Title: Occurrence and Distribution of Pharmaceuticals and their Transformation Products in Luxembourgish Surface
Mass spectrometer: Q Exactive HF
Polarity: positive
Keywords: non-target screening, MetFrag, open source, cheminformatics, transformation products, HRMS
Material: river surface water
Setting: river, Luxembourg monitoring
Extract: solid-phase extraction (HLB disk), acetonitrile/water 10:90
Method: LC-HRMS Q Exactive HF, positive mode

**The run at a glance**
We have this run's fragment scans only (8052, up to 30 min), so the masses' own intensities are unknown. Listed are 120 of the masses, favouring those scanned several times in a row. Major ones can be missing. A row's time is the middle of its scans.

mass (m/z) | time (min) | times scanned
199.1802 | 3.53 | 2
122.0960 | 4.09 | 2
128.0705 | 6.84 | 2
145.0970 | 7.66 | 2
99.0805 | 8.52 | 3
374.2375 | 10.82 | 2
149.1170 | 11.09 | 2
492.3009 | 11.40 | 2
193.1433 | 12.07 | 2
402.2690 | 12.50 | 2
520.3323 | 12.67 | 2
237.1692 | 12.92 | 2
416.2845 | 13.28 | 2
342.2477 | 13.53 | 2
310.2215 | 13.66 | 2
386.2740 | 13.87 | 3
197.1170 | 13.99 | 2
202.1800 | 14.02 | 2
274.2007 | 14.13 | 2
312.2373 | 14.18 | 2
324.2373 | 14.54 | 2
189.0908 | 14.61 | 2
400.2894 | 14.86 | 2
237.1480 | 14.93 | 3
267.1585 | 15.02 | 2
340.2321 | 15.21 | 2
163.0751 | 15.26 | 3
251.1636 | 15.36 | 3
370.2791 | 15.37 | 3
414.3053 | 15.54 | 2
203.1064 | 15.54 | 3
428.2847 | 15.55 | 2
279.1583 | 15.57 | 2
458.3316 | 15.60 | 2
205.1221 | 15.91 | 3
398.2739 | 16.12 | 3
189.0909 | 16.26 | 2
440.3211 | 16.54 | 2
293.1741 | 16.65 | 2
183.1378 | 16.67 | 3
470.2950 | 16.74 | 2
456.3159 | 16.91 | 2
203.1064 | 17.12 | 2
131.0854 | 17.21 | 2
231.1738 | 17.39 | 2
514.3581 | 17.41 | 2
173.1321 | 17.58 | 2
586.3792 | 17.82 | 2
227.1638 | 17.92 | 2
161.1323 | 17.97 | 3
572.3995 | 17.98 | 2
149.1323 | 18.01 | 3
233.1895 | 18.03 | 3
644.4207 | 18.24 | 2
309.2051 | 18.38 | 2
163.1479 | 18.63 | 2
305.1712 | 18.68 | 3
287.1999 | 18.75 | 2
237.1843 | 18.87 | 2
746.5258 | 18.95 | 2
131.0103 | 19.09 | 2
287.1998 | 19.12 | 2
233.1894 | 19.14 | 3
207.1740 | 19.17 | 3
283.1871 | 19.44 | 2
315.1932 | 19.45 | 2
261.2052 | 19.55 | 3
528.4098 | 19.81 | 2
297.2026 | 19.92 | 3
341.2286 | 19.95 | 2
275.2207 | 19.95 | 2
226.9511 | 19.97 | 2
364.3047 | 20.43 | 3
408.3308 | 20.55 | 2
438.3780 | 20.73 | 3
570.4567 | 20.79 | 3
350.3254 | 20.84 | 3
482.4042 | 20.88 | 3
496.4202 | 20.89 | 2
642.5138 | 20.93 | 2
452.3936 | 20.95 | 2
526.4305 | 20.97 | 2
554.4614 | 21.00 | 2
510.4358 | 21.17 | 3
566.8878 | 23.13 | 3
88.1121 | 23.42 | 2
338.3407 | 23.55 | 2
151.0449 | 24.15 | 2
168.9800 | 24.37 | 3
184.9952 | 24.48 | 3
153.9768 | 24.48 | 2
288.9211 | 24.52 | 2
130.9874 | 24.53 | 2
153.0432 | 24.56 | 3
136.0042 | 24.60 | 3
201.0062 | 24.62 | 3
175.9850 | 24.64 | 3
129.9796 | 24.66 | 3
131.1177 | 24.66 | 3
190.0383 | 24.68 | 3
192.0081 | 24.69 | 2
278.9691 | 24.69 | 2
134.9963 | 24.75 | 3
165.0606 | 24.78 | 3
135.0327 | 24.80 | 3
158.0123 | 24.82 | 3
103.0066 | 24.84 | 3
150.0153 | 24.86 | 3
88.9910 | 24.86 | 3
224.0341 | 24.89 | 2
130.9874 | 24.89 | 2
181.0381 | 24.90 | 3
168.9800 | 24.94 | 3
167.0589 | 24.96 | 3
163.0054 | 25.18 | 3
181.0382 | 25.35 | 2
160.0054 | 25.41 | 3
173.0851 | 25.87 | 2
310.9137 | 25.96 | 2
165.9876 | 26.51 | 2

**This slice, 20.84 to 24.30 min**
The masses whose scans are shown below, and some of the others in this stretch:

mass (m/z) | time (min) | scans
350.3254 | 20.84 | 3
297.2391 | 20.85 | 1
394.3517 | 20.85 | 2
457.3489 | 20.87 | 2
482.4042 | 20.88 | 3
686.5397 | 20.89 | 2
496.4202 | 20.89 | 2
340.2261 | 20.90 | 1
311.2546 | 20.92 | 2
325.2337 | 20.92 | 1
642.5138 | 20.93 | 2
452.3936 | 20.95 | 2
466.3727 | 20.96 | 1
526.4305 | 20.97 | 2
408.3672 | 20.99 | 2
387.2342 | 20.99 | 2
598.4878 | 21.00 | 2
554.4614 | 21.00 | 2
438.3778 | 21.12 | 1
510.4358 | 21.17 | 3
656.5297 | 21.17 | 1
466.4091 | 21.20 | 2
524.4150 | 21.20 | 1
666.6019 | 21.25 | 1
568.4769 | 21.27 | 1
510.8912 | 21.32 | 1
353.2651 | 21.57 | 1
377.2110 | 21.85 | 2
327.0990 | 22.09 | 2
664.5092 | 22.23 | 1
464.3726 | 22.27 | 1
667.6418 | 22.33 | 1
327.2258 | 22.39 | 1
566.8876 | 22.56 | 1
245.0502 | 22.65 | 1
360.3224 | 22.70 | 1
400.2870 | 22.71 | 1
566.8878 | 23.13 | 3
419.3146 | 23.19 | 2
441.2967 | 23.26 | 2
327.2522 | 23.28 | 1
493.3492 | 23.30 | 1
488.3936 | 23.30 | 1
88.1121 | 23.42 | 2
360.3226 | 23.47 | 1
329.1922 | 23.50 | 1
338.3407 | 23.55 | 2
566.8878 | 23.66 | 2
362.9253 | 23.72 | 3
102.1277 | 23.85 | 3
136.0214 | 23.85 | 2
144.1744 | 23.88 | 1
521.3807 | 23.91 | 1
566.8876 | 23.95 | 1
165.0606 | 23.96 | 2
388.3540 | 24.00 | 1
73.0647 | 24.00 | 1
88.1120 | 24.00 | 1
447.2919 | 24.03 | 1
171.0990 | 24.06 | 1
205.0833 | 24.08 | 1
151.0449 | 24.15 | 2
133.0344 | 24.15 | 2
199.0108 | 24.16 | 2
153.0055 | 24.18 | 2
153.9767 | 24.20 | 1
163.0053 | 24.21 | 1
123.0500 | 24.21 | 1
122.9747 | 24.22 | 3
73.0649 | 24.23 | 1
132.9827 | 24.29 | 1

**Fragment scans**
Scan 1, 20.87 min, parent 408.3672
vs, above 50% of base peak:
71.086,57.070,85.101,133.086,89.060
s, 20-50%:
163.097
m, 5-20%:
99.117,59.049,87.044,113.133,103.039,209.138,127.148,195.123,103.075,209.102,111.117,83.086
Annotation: Tentatively 2-[2-[2-(2-tetradecoxyethoxy)ethoxy]ethoxy]ethanol, CCCCCCCCCCCCCCOCCOCCOCCOCCO or a related isomer (C22H46O5, [M+NH4]+). (p = 0.51). Likely class: Organooxygen compounds.
Candidates for C22H46O5 [M+NH4]+, with the chance of each: 2-[2-[2-(2-tetradecoxyethoxy)ethoxy]ethoxy]ethanol, CCCCCCCCCCCCCCOCCOCCOCCOCCO 38% | 1-[2-[2-[2-(2-methoxyethoxy)ethoxy]ethoxy]ethoxy]tridecane, CCCCCCCCCCCCCOCCOCCOCCOCCOC 4% | none of these 58%
Peak formulas, by exact mass: 57.070: C4H9+ | 59.049: C3H7O+ | 71.086: C5H11+ | 83.086: C6H11+ | 85.101: C6H13+ | 87.044: C4H7O2+ | 99.117: C7H15+ | 103.039: C4H7O3+ | 103.075: C5H11O2+ | 111.117: C8H15+ | 113.133: C8H17+ | 127.148: C9H19+ | 163.097: C7H15O4+ | 195.123: C8H19O5+ | 209.138: C9H21O5+

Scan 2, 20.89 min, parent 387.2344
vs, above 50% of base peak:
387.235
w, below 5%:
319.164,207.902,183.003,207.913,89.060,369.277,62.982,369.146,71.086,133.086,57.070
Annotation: By mass alone: 133.086 C6H13O3+, 89.060 C4H9O2+, 71.086 C5H11+, 57.070 C4H9+. Possible markers: 133.086 (polyethylene glycol unit), 89.060 (polyethylene glycol unit). No confident formula. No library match.

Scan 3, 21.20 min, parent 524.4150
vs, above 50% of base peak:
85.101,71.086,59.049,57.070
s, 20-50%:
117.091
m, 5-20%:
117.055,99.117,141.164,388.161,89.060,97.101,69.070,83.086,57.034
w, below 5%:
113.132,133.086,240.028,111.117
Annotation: Likely formula C27H54O8 ([M+NH4]+, ion C27H58NO8+). (p = 0.83).
Peak formulas, by exact mass: 57.034: C3H5O+ | 57.070: C4H9+ | 59.049: C3H7O+ | 69.070: C5H9+ | 71.086: C5H11+ | 83.086: C6H11+ | 85.101: C6H13+ | 97.101: C7H13+ | 99.117: C7H15+ | 111.117: C8H15+ | 113.132: C8H17+ | 117.055: C5H9O3+ | 117.091: C6H13O2+ | 141.164: C10H21+

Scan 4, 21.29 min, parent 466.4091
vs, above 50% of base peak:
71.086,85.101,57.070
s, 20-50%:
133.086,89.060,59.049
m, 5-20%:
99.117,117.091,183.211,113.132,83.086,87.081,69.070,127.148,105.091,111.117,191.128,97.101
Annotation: Tentatively CCCCCCCCCCCCCCCOCCOCCOCCOCCOCCO or a related isomer (C25H52O6, [M+NH4]+). (p = 0.51). Likely class: Organooxygen compounds.
Candidates for C25H52O6 [M+NH4]+, with the chance of each: CCCCCCCCCCCCCCCOCCOCCOCCOCCOCCO 13% | CCCCCCCCCCCCCOCC(C)OCC(C)OCCOCCOCCO 5% | none of these 82%
Peak formulas, by exact mass: 57.070: C4H9+ | 59.049: C3H7O+ | 69.070: C5H9+ | 71.086: C5H11+ | 83.086: C6H11+ | 85.101: C6H13+ | 87.081: C5H11O+ | 97.101: C7H13+ | 99.117: C7H15+ | 105.091: C5H13O2+ | 111.117: C8H15+ | 113.132: C8H17+ | 117.091: C6H13O2+ | 127.148: C9H19+ | 183.211: C13H27+ | 191.128: C9H19O4+

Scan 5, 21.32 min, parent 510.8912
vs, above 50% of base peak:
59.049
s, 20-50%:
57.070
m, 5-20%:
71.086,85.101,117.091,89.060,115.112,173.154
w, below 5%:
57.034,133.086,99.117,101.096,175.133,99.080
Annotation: By mass alone: 117.091 C6H13O2+, 115.112 C7H15O+, 89.060 C4H9O2+, 85.101 C6H13+, 71.086 C5H11+, 59.049 C3H7O+, 57.070 C4H9+. No confident formula. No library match.

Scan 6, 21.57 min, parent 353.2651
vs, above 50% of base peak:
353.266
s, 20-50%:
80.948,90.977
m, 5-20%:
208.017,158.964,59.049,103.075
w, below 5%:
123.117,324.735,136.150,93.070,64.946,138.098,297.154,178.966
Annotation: By mass alone: 123.117 C9H15+, 93.070 C7H9+, 59.049 C3H7O+. No confident formula. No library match.

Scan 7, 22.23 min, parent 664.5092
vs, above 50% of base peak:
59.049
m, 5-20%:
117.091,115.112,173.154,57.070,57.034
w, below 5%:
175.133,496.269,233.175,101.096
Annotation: By mass alone: 117.091 C6H13O2+, 115.112 C7H15O+, 59.049 C3H7O+, 57.070 C4H9+, 57.034 C3H5O+. No confident formula. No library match.

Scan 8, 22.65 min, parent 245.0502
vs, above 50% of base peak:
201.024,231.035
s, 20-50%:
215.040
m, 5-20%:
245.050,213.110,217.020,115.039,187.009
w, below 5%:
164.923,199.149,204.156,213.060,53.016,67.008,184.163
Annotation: Mass differences fit CH2O to 215.040. Formula candidates: C10H14ClN2OS+ 0.18. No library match.

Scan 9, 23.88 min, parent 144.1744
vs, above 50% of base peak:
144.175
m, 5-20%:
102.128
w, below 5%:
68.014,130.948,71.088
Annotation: [M+H]+ of C9H21N; best candidate, uncertain: Tripropylamine, CCCN(CCC)CCC. (p = 0.60). Likely class: Organonitrogen compounds.
Candidates for C9H21N [M+H]+, with the chance of each: Tripropylamine, CCCN(CCC)CCC 60% | N,3-dimethyl-N-propan-2-ylbutan-1-amine, CC(C)CCN(C)C(C)C 3% | none of these 37%
Peak formulas, by exact mass: 102.128: C6H16N+ | 144.175: C9H22N+ (precursor)

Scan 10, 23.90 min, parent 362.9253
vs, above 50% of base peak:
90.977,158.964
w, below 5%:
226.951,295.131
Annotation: Reads as salt cluster ion. (p = 0.94)

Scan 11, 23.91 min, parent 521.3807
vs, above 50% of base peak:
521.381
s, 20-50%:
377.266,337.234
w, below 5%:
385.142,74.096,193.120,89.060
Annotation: Likely formula C29H54O6 ([M+Na]+, ion C29H54NaO6+). (p = 0.98). Likely class: Fatty Acyls.
Peak formulas, by exact mass: 337.234: C18H34NaO4+ | 377.266: C21H38NaO4+ | 521.381: C29H54NaO6+ (precursor)

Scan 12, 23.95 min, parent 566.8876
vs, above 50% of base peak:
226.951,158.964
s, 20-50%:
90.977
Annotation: Reads as salt cluster ion. (p = 0.80)

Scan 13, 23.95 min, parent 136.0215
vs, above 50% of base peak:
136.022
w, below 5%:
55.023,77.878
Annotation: The ion is C7H6NS+. A better scan would help confirm this.

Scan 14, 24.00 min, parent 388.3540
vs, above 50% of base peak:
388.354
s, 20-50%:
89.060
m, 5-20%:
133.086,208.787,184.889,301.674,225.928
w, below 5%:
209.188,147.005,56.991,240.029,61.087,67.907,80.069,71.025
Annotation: By mass alone: 133.086 C6H13O3+, 89.060 C4H9O2+. Possible markers: 133.086 (polyethylene glycol unit), 89.060 (polyethylene glycol unit). No confident formula. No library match.

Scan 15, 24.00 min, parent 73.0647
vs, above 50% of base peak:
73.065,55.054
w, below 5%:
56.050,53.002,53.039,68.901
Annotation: Likely formula C4H8O ([M+H]+, ion C4H9O+). (p = 0.97).
Candidates for C4H8O [M+H]+, with the chance of each: Butanone, CCC(C)=O 31% | 2-methylpropanal, CC(C)C=O 13% | Tetrahydrofuran, C1CCOC1 7% | 3-Buten-1-ol, C=CCCO 6% | Cyclobutanol, OC1CCC1 3% | none of these 40%
Peak formulas, by exact mass: 55.054: C4H7+ | 73.065: C4H9O+ (precursor)

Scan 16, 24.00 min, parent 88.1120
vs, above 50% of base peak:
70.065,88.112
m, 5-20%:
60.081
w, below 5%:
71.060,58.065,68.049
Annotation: Likely formula C5H13N ([M+H]+, ion C5H14N+).

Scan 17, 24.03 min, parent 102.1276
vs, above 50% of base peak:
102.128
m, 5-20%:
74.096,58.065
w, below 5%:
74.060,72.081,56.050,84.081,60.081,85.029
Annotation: [M+H]+ of C6H15N, probably Triethylamine, CCN(CC)CC. (p = 0.76). Likely class: Organonitrogen compounds.
Candidates for C6H15N [M+H]+, with the chance of each: Triethylamine, CCN(CC)CC 76% | none of these 24%
Peak formulas, by exact mass: 58.065: C3H8N+ | 60.081: C3H10N+ | 72.081: C4H10N+ | 74.096: C4H12N+ | 102.128: C6H16N+ (precursor)

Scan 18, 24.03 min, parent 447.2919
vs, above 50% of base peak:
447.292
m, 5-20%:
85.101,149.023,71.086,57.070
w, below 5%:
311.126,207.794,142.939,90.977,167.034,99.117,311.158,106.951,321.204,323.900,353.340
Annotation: By mass alone: 99.117 C7H15+, 85.101 C6H13+, 71.086 C5H11+, 57.070 C4H9+. Formula candidates: C21H44NaO8+ 0.19. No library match.

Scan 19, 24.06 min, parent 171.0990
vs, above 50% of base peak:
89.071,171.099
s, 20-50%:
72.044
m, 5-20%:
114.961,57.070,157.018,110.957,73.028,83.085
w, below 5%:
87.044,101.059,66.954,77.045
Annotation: By mass alone: 57.070 C4H9+. No confident formula. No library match.

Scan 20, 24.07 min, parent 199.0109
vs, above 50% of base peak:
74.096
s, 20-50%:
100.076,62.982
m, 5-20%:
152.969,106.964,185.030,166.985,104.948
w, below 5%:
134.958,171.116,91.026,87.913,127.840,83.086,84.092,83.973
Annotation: Reads as inorganic or metal-containing ion. (p = 0.80)

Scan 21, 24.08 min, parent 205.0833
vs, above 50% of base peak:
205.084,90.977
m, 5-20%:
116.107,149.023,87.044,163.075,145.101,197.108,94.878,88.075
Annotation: By mass alone: 116.107 C6H14NO+, 88.075 C4H10NO+, 87.044 C4H7O2+. No confident formula. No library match.

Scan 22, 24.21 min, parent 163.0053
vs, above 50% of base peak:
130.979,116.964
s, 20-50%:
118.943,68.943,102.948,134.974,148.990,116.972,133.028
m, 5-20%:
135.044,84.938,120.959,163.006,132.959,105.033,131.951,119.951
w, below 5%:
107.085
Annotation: Reads as inorganic or metal-containing ion. (p = 0.80)

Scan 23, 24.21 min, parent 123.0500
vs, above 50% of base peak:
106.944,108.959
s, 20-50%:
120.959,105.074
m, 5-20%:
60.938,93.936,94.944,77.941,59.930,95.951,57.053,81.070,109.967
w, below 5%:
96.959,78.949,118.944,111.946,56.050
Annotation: Reads as inorganic or metal-containing ion. (p = 0.80)

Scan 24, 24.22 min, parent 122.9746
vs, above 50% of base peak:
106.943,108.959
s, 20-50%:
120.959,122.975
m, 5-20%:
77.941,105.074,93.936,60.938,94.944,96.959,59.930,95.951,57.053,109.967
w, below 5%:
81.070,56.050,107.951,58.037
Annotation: Reads as inorganic or metal-containing ion. (p = 0.80)

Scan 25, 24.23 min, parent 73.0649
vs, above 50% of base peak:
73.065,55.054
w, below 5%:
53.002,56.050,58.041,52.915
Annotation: Likely formula C4H8O ([M+H]+, ion C4H9O+). (p = 0.94). Likely class: Organooxygen compounds.
Candidates for C4H8O [M+H]+, with the chance of each: Butanone, CCC(C)=O 47% | 2-methylpropanal, CC(C)C=O 11% | none of these 42%
Peak formulas, by exact mass: 55.054: C4H7+ | 73.065: C4H9O+ (precursor)

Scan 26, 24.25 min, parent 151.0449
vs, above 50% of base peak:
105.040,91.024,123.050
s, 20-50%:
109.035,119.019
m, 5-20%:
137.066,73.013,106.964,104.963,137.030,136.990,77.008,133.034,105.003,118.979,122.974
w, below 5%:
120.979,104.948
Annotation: Mass differences fit CO to 123.050, C2H2O to 109.035, CH2O2 to 105.040, C2H4O2 to 91.024. No confident formula. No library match.

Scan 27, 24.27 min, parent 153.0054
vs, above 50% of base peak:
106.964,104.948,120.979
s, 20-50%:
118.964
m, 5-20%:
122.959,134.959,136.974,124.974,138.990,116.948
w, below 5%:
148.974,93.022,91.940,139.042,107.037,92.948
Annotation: Reads as inorganic or metal-containing ion. (p = 0.80)

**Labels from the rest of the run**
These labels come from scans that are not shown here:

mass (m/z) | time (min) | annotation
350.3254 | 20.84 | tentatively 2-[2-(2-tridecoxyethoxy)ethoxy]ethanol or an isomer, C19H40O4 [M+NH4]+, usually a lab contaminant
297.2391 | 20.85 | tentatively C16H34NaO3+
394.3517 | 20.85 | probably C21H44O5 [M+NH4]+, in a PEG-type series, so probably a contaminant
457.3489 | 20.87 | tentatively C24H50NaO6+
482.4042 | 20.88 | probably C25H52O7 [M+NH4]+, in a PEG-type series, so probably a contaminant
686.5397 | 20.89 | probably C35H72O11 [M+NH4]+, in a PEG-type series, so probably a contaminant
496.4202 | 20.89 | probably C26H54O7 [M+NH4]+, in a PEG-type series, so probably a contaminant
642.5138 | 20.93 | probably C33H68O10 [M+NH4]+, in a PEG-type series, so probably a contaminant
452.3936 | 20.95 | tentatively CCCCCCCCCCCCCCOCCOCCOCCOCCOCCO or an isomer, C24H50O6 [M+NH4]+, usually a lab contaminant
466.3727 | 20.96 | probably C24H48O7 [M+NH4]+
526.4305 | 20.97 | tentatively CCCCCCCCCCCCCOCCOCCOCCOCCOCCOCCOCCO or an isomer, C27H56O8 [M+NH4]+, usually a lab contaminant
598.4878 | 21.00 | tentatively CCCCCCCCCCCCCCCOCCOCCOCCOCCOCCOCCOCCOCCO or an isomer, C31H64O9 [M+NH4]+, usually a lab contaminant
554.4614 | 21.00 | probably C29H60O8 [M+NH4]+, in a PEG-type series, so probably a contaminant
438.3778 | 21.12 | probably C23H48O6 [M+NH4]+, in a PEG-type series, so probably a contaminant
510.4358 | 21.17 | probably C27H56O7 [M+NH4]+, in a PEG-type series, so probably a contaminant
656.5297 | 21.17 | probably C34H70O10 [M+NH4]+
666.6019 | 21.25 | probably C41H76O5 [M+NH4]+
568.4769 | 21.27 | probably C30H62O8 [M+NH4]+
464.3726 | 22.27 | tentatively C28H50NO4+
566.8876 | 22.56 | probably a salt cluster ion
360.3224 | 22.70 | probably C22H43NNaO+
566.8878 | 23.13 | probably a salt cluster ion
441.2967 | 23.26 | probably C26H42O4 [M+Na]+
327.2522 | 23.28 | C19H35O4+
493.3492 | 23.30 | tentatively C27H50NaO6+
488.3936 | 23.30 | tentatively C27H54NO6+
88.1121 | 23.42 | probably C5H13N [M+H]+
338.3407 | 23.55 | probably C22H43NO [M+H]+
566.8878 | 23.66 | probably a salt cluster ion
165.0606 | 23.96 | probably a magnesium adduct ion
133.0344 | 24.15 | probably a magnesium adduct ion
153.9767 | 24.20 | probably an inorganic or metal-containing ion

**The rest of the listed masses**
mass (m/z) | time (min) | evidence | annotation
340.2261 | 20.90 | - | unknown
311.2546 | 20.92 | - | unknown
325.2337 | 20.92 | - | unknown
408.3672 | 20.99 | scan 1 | tentatively 2-[2-[2-(2-tetradecoxyethoxy)ethoxy]ethoxy]ethanol or an isomer, C22H46O5 [M+NH4]+, usually a lab contaminant
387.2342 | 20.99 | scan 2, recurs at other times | unknown (perhaps background, or a peak's tail)
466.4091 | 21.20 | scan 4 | tentatively CCCCCCCCCCCCCCCOCCOCCOCCOCCOCCO or an isomer, C25H52O6 [M+NH4]+, usually a lab contaminant
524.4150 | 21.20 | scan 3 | probably C27H54O8 [M+NH4]+
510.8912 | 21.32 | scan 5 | unknown
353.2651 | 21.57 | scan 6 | unknown
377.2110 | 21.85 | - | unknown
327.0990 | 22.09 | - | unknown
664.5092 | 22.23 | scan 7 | unknown
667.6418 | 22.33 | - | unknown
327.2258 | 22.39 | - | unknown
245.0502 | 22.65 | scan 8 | unknown
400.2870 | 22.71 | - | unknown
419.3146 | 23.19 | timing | probably [M+H]+ of the molecule that gives 441.2967 (C26H42O4)
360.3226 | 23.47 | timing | probably [M+Na]+ of the molecule that gives 338.3407 (C22H43NO)
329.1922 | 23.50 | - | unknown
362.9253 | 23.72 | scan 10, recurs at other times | probably a salt cluster ion (perhaps background, or a peak's tail)
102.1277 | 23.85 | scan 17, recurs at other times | likely Triethylamine, C6H15N [M+H]+, usually a lab contaminant (perhaps background, or a peak's tail)
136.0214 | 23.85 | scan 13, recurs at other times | probably C7H6NS+ (perhaps background, or a peak's tail)
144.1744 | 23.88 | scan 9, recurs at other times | tentatively Tripropylamine, C9H21N [M+H]+, usually a lab contaminant (perhaps background, or a peak's tail)
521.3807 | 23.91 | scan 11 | probably C29H54O6 [M+Na]+
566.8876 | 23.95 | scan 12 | probably a salt cluster ion
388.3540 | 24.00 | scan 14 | unknown
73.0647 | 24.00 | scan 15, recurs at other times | probably C4H8O [M+H]+ (perhaps background, or a peak's tail)
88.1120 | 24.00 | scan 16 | probably C5H13N [M+H]+
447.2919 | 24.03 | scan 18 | unknown
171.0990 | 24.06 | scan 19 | unknown
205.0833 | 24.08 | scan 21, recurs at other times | unknown (perhaps background, or a peak's tail)
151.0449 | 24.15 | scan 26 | unknown
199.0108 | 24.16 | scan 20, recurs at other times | probably an inorganic or metal-containing ion (perhaps background, or a peak's tail)
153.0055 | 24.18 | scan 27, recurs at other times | probably an inorganic or metal-containing ion (perhaps background, or a peak's tail)
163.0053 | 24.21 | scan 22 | probably an inorganic or metal-containing ion
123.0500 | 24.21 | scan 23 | probably an inorganic or metal-containing ion
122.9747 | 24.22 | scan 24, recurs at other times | probably an inorganic or metal-containing ion (perhaps background, or a peak's tail)
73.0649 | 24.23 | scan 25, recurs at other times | probably C4H8O [M+H]+ (perhaps background, or a peak's tail)
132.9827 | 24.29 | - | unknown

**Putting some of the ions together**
- At 23.26 min, 2 masses probably come from one molecule, C26H42O4: 441.2967 [M+Na]+ and 419.3146 [M+H]+.
- At 23.55 min, 2 masses probably come from one molecule, C22H43NO: 338.3407 [M+H]+ and 360.3226 [M+Na]+.